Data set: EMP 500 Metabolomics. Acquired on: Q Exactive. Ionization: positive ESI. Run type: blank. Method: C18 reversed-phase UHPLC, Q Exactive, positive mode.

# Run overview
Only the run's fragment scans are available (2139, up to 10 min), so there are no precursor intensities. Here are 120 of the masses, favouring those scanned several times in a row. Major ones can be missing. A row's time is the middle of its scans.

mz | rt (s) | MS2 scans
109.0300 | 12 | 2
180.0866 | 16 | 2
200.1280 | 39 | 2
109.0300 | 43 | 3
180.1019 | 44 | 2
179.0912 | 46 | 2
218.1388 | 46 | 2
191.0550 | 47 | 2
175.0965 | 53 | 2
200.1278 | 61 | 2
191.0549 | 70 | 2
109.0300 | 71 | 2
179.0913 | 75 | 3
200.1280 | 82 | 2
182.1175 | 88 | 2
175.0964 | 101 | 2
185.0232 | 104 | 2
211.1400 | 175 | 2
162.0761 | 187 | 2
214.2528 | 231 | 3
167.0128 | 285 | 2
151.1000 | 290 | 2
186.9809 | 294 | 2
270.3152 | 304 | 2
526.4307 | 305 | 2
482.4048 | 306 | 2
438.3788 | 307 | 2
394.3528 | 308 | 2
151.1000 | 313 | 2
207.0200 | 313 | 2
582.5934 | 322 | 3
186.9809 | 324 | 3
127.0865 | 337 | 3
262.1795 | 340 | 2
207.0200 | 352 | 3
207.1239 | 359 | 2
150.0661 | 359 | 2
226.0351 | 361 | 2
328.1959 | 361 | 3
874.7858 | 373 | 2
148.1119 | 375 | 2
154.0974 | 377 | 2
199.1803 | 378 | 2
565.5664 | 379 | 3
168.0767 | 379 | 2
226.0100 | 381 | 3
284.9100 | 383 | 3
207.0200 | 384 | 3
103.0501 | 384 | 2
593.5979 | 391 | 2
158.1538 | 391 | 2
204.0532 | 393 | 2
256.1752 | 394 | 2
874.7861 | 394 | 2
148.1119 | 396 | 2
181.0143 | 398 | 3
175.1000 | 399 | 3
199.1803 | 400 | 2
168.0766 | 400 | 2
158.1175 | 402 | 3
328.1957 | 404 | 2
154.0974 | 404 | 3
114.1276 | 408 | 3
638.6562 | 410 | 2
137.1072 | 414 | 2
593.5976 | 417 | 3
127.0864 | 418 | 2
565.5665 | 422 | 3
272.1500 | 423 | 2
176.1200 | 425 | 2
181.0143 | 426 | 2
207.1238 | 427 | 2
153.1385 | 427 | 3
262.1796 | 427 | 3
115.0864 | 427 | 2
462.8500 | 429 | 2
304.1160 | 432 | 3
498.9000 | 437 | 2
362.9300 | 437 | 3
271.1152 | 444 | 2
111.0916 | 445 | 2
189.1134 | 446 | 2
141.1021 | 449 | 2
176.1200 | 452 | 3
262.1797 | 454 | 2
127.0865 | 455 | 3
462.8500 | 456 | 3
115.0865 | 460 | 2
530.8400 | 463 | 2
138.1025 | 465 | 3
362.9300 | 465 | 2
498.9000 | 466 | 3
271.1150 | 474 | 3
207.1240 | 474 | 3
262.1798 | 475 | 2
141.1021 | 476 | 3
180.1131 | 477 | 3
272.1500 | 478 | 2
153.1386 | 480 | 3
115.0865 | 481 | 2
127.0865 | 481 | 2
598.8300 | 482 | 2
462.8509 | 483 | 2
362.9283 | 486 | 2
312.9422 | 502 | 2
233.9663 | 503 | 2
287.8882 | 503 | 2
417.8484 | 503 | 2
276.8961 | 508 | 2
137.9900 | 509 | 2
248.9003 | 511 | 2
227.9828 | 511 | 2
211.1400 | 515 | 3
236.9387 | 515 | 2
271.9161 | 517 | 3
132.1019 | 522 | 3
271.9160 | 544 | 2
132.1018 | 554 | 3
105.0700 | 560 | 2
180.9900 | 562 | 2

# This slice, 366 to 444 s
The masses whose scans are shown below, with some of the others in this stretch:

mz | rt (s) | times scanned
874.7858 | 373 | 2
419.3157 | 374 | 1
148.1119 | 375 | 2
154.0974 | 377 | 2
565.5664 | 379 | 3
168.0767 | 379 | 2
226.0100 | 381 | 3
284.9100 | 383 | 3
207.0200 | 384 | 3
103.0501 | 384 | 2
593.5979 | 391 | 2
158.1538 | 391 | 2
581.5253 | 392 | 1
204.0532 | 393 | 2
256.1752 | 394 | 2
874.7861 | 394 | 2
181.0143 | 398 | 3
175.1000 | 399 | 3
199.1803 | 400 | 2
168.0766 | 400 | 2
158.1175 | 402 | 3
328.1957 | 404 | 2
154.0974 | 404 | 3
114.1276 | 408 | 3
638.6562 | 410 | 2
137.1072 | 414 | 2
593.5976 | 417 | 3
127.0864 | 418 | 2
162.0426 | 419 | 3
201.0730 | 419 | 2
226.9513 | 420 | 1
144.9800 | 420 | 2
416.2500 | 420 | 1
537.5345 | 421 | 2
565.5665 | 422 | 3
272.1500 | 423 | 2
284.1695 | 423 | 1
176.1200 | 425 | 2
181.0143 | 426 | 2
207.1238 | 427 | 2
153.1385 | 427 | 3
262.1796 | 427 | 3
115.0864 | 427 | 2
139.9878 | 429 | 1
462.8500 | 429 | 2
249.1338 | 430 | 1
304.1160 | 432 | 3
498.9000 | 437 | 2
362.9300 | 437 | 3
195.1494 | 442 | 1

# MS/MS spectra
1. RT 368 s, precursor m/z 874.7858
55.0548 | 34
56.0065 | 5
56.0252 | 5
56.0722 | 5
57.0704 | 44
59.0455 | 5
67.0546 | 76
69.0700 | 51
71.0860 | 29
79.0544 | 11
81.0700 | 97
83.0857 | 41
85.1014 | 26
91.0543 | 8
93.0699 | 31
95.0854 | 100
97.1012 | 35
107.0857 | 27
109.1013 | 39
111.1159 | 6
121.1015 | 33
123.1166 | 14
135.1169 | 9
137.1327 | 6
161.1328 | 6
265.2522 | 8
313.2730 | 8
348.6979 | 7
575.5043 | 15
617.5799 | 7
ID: Ion formula probably C55H104NO6+.
Assigned peaks:
- 575.5043 C37H67O4+
- 313.2730 C19H37O3+
- 265.2522 C18H33O+
- 161.1328 C12H17+
- 137.1327 C10H17+
- 135.1169 C10H15+
- 123.1166 C9H15+
- 121.1015 C9H13+
- 111.1159 C8H15+
- 109.1013 C8H13+
- 107.0857 C8H11+
- 97.1012 C7H13+
- 95.0854 C7H11+
- 93.0699 C7H9+
- 91.0543 C7H7+
- 85.1014 C6H13+
- 83.0857 C6H11+
- 81.0700 C6H9+
- 79.0544 C6H7+
- 71.0860 C5H11+
- 69.0700 C5H9+
- 67.0546 C5H7+
- 57.0704 C4H9+
- 55.0548 C4H7+

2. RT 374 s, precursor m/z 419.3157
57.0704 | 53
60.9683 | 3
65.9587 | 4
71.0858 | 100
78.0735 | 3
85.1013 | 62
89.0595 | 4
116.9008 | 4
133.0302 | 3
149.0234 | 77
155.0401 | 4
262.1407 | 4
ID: Ranked ion formulas (unconfirmed): C26H43O4+, score 0.82. The first would be C26H42O4 as [M+H]+. Under C26H43O4+: peaks explained: 149.0234 C8H5O3+, 85.1013 C6H13+, 71.0858 C5H11+, 57.0704 C4H9+.

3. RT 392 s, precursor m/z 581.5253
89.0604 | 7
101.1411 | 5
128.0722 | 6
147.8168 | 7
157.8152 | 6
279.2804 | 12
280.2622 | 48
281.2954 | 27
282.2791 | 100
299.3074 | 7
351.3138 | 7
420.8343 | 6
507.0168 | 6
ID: Ion formula probably C35H69N2O4+. A better scan would help confirm this. Estimated probability 0.70.
Assigned peaks:
- 299.3074 C18H39N2O+
- 282.2791 C18H36NO+
- 281.2954 C18H37N2+
- 280.2622 C18H34NO+
- 279.2804 C18H35N2+

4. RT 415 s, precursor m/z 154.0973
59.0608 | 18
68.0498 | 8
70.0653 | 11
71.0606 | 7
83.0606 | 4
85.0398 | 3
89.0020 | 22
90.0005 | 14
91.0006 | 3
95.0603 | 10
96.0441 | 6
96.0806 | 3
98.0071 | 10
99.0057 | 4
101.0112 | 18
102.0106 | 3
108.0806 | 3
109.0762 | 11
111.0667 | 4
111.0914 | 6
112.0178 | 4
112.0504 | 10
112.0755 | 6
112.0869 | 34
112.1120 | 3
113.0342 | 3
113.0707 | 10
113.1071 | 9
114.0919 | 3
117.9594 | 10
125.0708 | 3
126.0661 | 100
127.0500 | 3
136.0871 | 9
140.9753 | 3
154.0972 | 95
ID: Ion C7H12N3O+, likely [M+H]+ of C7H11N3O; structure open. Estimated probability 0.86.
Assigned peaks:
- 154.0972 C7H12N3O+ (precursor)
- 136.0871 C7H10N3+ (loss of H2O)
- 126.0661 C5H8N3O+ (loss of C2H4)
- 113.0707 C5H9N2O+ (loss of C2H3N)
- 112.0869 C5H10N3+ (loss of C2H2O)
- 112.0755 C6H10NO+ (loss of CH2N2)
- 112.0504 C4H6N3O+ (loss of C3H6)
- 111.0914 C6H11N2+ (loss of HNCO)
- 109.0762 C6H9N2+ (loss of CH3NO)
- 96.0441 C5H6NO+ (loss of C2H6N2)
- 95.0603 C5H7N2+ (loss of C2H5NO)
- 71.0606 C3H7N2+ (loss of C4H5NO)
- 70.0653 C4H8N+ (loss of C3H4N2O)
- 68.0498 C4H6N+ (loss of C3H6N2O)
- 59.0608 C2H7N2+ (loss of C5H5NO)
Chance of each structure for C7H11N3O [M+H]+:
- 0.34 N-Acetylhistamine, CC(=O)NCCc1c[nH]cn1
- 0.66 other

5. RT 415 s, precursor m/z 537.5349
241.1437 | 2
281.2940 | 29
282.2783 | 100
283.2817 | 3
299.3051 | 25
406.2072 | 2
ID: Likely N-[2-(hexadecanoylamino)ethyl]hexadecanamide, CCCCCCCCCCCCCCCC(=O)NCCNC(=O)CCCCCCCCCCCCCCC or a close isomer (C34H68N2O2, [M+H]+). Estimated probability 0.72. Likely class: Fatty Acyls.
Assigned peaks:
- 299.3051 C18H39N2O+
- 282.2783 C18H36NO+
- 281.2940 C18H37N2+

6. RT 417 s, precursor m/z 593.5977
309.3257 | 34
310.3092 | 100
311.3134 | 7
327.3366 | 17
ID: Likely CCCCCCCCCCCCCCCCCC(=O)NCCNC(=O)CCCCCCCCCCCCCCCCC or a close isomer (C38H76N2O2, [M+H]+). Estimated probability 0.75.
Assigned peaks:
- 327.3366 C20H43N2O+
- 310.3092 C20H40NO+
- 309.3257 C20H41N2+

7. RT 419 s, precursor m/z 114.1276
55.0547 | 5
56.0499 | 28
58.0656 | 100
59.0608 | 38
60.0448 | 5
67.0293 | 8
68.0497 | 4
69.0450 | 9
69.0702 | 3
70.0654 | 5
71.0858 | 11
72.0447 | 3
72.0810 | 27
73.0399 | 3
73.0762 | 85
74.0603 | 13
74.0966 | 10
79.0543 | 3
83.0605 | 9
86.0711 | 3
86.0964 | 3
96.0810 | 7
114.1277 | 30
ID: Ion C7H16N+, likely [M+H]+ of C7H15N; structure open. Estimated probability 0.74.
Assigned peaks:
- 114.1277 C7H16N+ (precursor)
- 74.0966 C4H12N+ (loss of C3H4)
- 72.0810 C4H10N+ (loss of C3H6)
- 71.0858 C5H11+ (loss of C2H5N)
- 70.0654 C4H8N+ (loss of C3H8)
- 58.0656 C3H8N+ (loss of C4H8)
- 56.0499 C3H6N+ (loss of C4H10)
- 55.0547 C4H7+ (loss of C3H9N)
Chance of each structure for C7H15N [M+H]+:
- 0.06 N-ethenyl-3-methylbutan-1-amine, C=CNCCC(C)C
- 0.05 1-(3-methylbutyl)aziridine, CC(C)CCN1CC1
- 0.89 other

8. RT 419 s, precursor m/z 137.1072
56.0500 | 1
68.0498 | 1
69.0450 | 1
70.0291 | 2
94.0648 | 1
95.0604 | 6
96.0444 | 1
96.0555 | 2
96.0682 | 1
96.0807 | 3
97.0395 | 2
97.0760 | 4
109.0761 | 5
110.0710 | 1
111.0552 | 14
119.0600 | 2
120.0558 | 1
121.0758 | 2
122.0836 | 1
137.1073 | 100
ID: Ion formula C8H13N2+; adduct and structure open.

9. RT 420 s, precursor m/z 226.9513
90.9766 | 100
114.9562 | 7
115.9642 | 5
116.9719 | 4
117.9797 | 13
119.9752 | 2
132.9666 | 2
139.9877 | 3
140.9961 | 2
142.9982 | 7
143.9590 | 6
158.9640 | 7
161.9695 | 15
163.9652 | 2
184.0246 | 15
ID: Reads as salt cluster ion. Estimated probability 0.80.

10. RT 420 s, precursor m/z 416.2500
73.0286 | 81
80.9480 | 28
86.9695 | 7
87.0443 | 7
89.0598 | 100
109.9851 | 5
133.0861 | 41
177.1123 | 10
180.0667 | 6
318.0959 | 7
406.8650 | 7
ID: Ion C17H38NO10+, likely [M+NH4]+ of C17H34O10; structure open. Estimated probability 0.88. Likely class: Carboxylic acids and derivatives.
Assigned peaks:
- 177.1123 C8H17O4+
- 133.0861 C6H13O3+
- 89.0598 C4H9O2+
- 87.0443 C4H7O2+
- 73.0286 C3H5O2+
Chance of each structure for C17H34O10 [M+NH4]+:
- 0.21 O=COCCOCCOCCOCCOCCOCCOCCOCCO (in silico)
- 0.79 other

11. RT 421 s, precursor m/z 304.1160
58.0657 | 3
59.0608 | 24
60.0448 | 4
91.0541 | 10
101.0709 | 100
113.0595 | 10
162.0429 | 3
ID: Low-mass fragments fit 101.0709 C4H9N2O+, 91.0541 C7H7+, 59.0608 C2H7N2+.

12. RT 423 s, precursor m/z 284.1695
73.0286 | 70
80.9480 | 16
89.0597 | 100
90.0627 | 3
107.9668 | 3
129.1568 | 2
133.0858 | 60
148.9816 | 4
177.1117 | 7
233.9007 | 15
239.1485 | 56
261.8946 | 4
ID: Ion C11H26NO7+, likely [M+NH4]+ of C11H22O7; structure open. Estimated probability 0.89. Likely class: Carboxylic acids and derivatives.
Assigned peaks:
- 239.1485 C10H23O6+ (loss of CH3NO)
- 177.1117 C8H17O4+
- 133.0858 C6H13O3+
- 89.0597 C4H9O2+
- 73.0286 C3H5O2+
Chance of each structure for C11H22O7 [M+NH4]+:
- 0.18 O=COCCOCCOCCOCCOCCO (in silico)
- 0.82 other

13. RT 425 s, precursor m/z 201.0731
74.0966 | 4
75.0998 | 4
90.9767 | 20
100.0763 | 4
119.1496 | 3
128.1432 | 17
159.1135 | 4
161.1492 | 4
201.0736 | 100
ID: Ion formula probably C8H10N4NaO+. Another ion of the same compound would help confirm this.

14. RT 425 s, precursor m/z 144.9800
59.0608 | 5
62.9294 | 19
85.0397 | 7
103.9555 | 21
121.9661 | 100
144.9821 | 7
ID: Reads as inorganic or metal-containing ion. A better scan would help confirm this. Estimated probability 0.78.

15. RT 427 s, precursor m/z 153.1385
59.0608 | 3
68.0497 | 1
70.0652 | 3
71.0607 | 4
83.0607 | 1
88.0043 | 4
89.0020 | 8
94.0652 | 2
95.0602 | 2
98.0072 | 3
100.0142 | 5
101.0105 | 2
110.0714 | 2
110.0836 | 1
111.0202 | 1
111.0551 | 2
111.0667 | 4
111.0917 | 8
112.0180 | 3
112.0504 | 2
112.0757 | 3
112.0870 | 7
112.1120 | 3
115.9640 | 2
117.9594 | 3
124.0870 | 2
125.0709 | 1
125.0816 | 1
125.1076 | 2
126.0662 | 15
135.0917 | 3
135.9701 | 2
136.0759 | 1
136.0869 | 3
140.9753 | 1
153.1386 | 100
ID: Ion formula probably C9H17N2+.

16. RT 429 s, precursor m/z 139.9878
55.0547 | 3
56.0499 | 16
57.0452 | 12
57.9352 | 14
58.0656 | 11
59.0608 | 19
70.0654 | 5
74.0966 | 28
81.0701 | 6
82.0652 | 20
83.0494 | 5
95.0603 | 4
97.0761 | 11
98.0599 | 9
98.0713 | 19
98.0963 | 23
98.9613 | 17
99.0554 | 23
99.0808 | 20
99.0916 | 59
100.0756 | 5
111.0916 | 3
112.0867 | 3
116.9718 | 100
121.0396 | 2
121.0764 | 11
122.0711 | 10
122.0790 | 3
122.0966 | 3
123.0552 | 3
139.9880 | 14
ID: Probably not a sample metabolite as such: nickel adduct ion, NiC4H6N2+. Estimated probability 0.60.

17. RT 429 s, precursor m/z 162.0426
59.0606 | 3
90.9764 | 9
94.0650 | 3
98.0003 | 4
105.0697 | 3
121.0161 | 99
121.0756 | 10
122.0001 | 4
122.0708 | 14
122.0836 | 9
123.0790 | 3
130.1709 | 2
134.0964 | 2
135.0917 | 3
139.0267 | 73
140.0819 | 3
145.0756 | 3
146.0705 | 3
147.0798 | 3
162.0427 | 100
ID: No confident match or formula.

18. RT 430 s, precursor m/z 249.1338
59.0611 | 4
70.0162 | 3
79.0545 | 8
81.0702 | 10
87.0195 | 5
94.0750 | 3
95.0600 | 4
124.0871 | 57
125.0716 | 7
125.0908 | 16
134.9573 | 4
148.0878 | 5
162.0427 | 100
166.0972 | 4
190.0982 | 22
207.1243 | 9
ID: Ion formula probably C12H17N4O2+. Another ion of the same compound would help confirm this. Estimated probability 0.82.
Assigned peaks:
- 207.1243 C10H15N4O+ (loss of C2H2O)
- 190.0982 C10H12N3O+ (loss of C2H5NO)
- 166.0972 C8H12N3O+ (loss of C4H5NO)
- 162.0427 C8H6N2O2+•
- 125.0716 C6H9N2O+
- 124.0871 C6H10N3+
- 95.0600 C5H7N2+
- 87.0195 C2H3N2O2+
- 81.0702 C6H9+
- 79.0545 C6H7+

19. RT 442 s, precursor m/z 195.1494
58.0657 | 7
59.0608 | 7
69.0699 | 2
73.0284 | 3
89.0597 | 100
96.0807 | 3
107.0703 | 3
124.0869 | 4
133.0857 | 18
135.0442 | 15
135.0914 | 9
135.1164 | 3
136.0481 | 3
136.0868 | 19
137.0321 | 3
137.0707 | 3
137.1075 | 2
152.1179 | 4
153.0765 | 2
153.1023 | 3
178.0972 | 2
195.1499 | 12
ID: Low-mass fragments fit 136.0868 C7H10N3+, 135.0914 C8H11N2+, 59.0608 C2H7N2+, 58.0657 C3H8N+.

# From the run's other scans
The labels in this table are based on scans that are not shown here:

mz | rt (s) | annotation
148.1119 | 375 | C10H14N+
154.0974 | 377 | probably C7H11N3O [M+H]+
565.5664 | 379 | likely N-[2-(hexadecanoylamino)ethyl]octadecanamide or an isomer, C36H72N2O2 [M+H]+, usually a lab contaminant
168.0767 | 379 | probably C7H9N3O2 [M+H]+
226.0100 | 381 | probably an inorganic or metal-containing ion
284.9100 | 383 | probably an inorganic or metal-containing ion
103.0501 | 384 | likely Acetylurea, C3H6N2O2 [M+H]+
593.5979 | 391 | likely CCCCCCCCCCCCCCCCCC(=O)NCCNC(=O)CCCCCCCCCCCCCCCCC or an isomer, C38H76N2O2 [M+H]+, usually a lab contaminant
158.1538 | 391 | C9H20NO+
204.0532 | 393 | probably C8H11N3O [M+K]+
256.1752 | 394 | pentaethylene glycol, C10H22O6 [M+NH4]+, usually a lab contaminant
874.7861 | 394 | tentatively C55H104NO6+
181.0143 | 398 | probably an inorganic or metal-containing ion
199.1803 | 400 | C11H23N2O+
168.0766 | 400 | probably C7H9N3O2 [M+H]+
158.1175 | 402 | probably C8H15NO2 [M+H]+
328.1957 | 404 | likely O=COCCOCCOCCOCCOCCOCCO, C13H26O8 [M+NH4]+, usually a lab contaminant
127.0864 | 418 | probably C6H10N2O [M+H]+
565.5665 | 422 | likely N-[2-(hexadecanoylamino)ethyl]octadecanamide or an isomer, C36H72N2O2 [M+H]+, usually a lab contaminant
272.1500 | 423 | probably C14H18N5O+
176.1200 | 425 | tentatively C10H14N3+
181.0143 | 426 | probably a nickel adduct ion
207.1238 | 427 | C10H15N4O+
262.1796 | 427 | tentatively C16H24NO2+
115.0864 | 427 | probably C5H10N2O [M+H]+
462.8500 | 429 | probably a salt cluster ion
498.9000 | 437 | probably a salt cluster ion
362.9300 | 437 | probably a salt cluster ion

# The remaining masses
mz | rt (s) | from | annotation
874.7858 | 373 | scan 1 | tentatively C55H104NO6+
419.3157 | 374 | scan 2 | unknown
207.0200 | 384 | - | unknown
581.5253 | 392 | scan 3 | tentatively C35H69N2O4+
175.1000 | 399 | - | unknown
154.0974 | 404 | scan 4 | probably C7H11N3O [M+H]+
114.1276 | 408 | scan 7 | probably C7H15N [M+H]+
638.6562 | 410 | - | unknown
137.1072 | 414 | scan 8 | probably C8H13N2+
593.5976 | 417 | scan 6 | likely CCCCCCCCCCCCCCCCCC(=O)NCCNC(=O)CCCCCCCCCCCCCCCCC or an isomer, C38H76N2O2 [M+H]+, usually a lab contaminant
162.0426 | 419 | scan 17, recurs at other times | unknown (perhaps background, or a peak's tail)
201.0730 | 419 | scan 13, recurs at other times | tentatively C8H10N4NaO+ (perhaps background, or a peak's tail)
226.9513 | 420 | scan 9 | probably a salt cluster ion
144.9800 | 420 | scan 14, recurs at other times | probably an inorganic or metal-containing ion (perhaps background, or a peak's tail)
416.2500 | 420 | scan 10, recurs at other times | probably C17H34O10 [M+NH4]+ (perhaps background, or a peak's tail)
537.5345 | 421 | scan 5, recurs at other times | likely N-[2-(hexadecanoylamino)ethyl]hexadecanamide or an isomer, C34H68N2O2 [M+H]+, usually a lab contaminant (perhaps background, or a peak's tail)
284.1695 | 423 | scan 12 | probably C11H22O7 [M+NH4]+
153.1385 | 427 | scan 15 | tentatively C9H17N2+
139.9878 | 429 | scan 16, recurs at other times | probably a nickel adduct ion (perhaps background, or a peak's tail)
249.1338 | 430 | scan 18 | tentatively C12H17N4O2+
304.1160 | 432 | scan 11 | unknown
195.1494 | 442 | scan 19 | unknown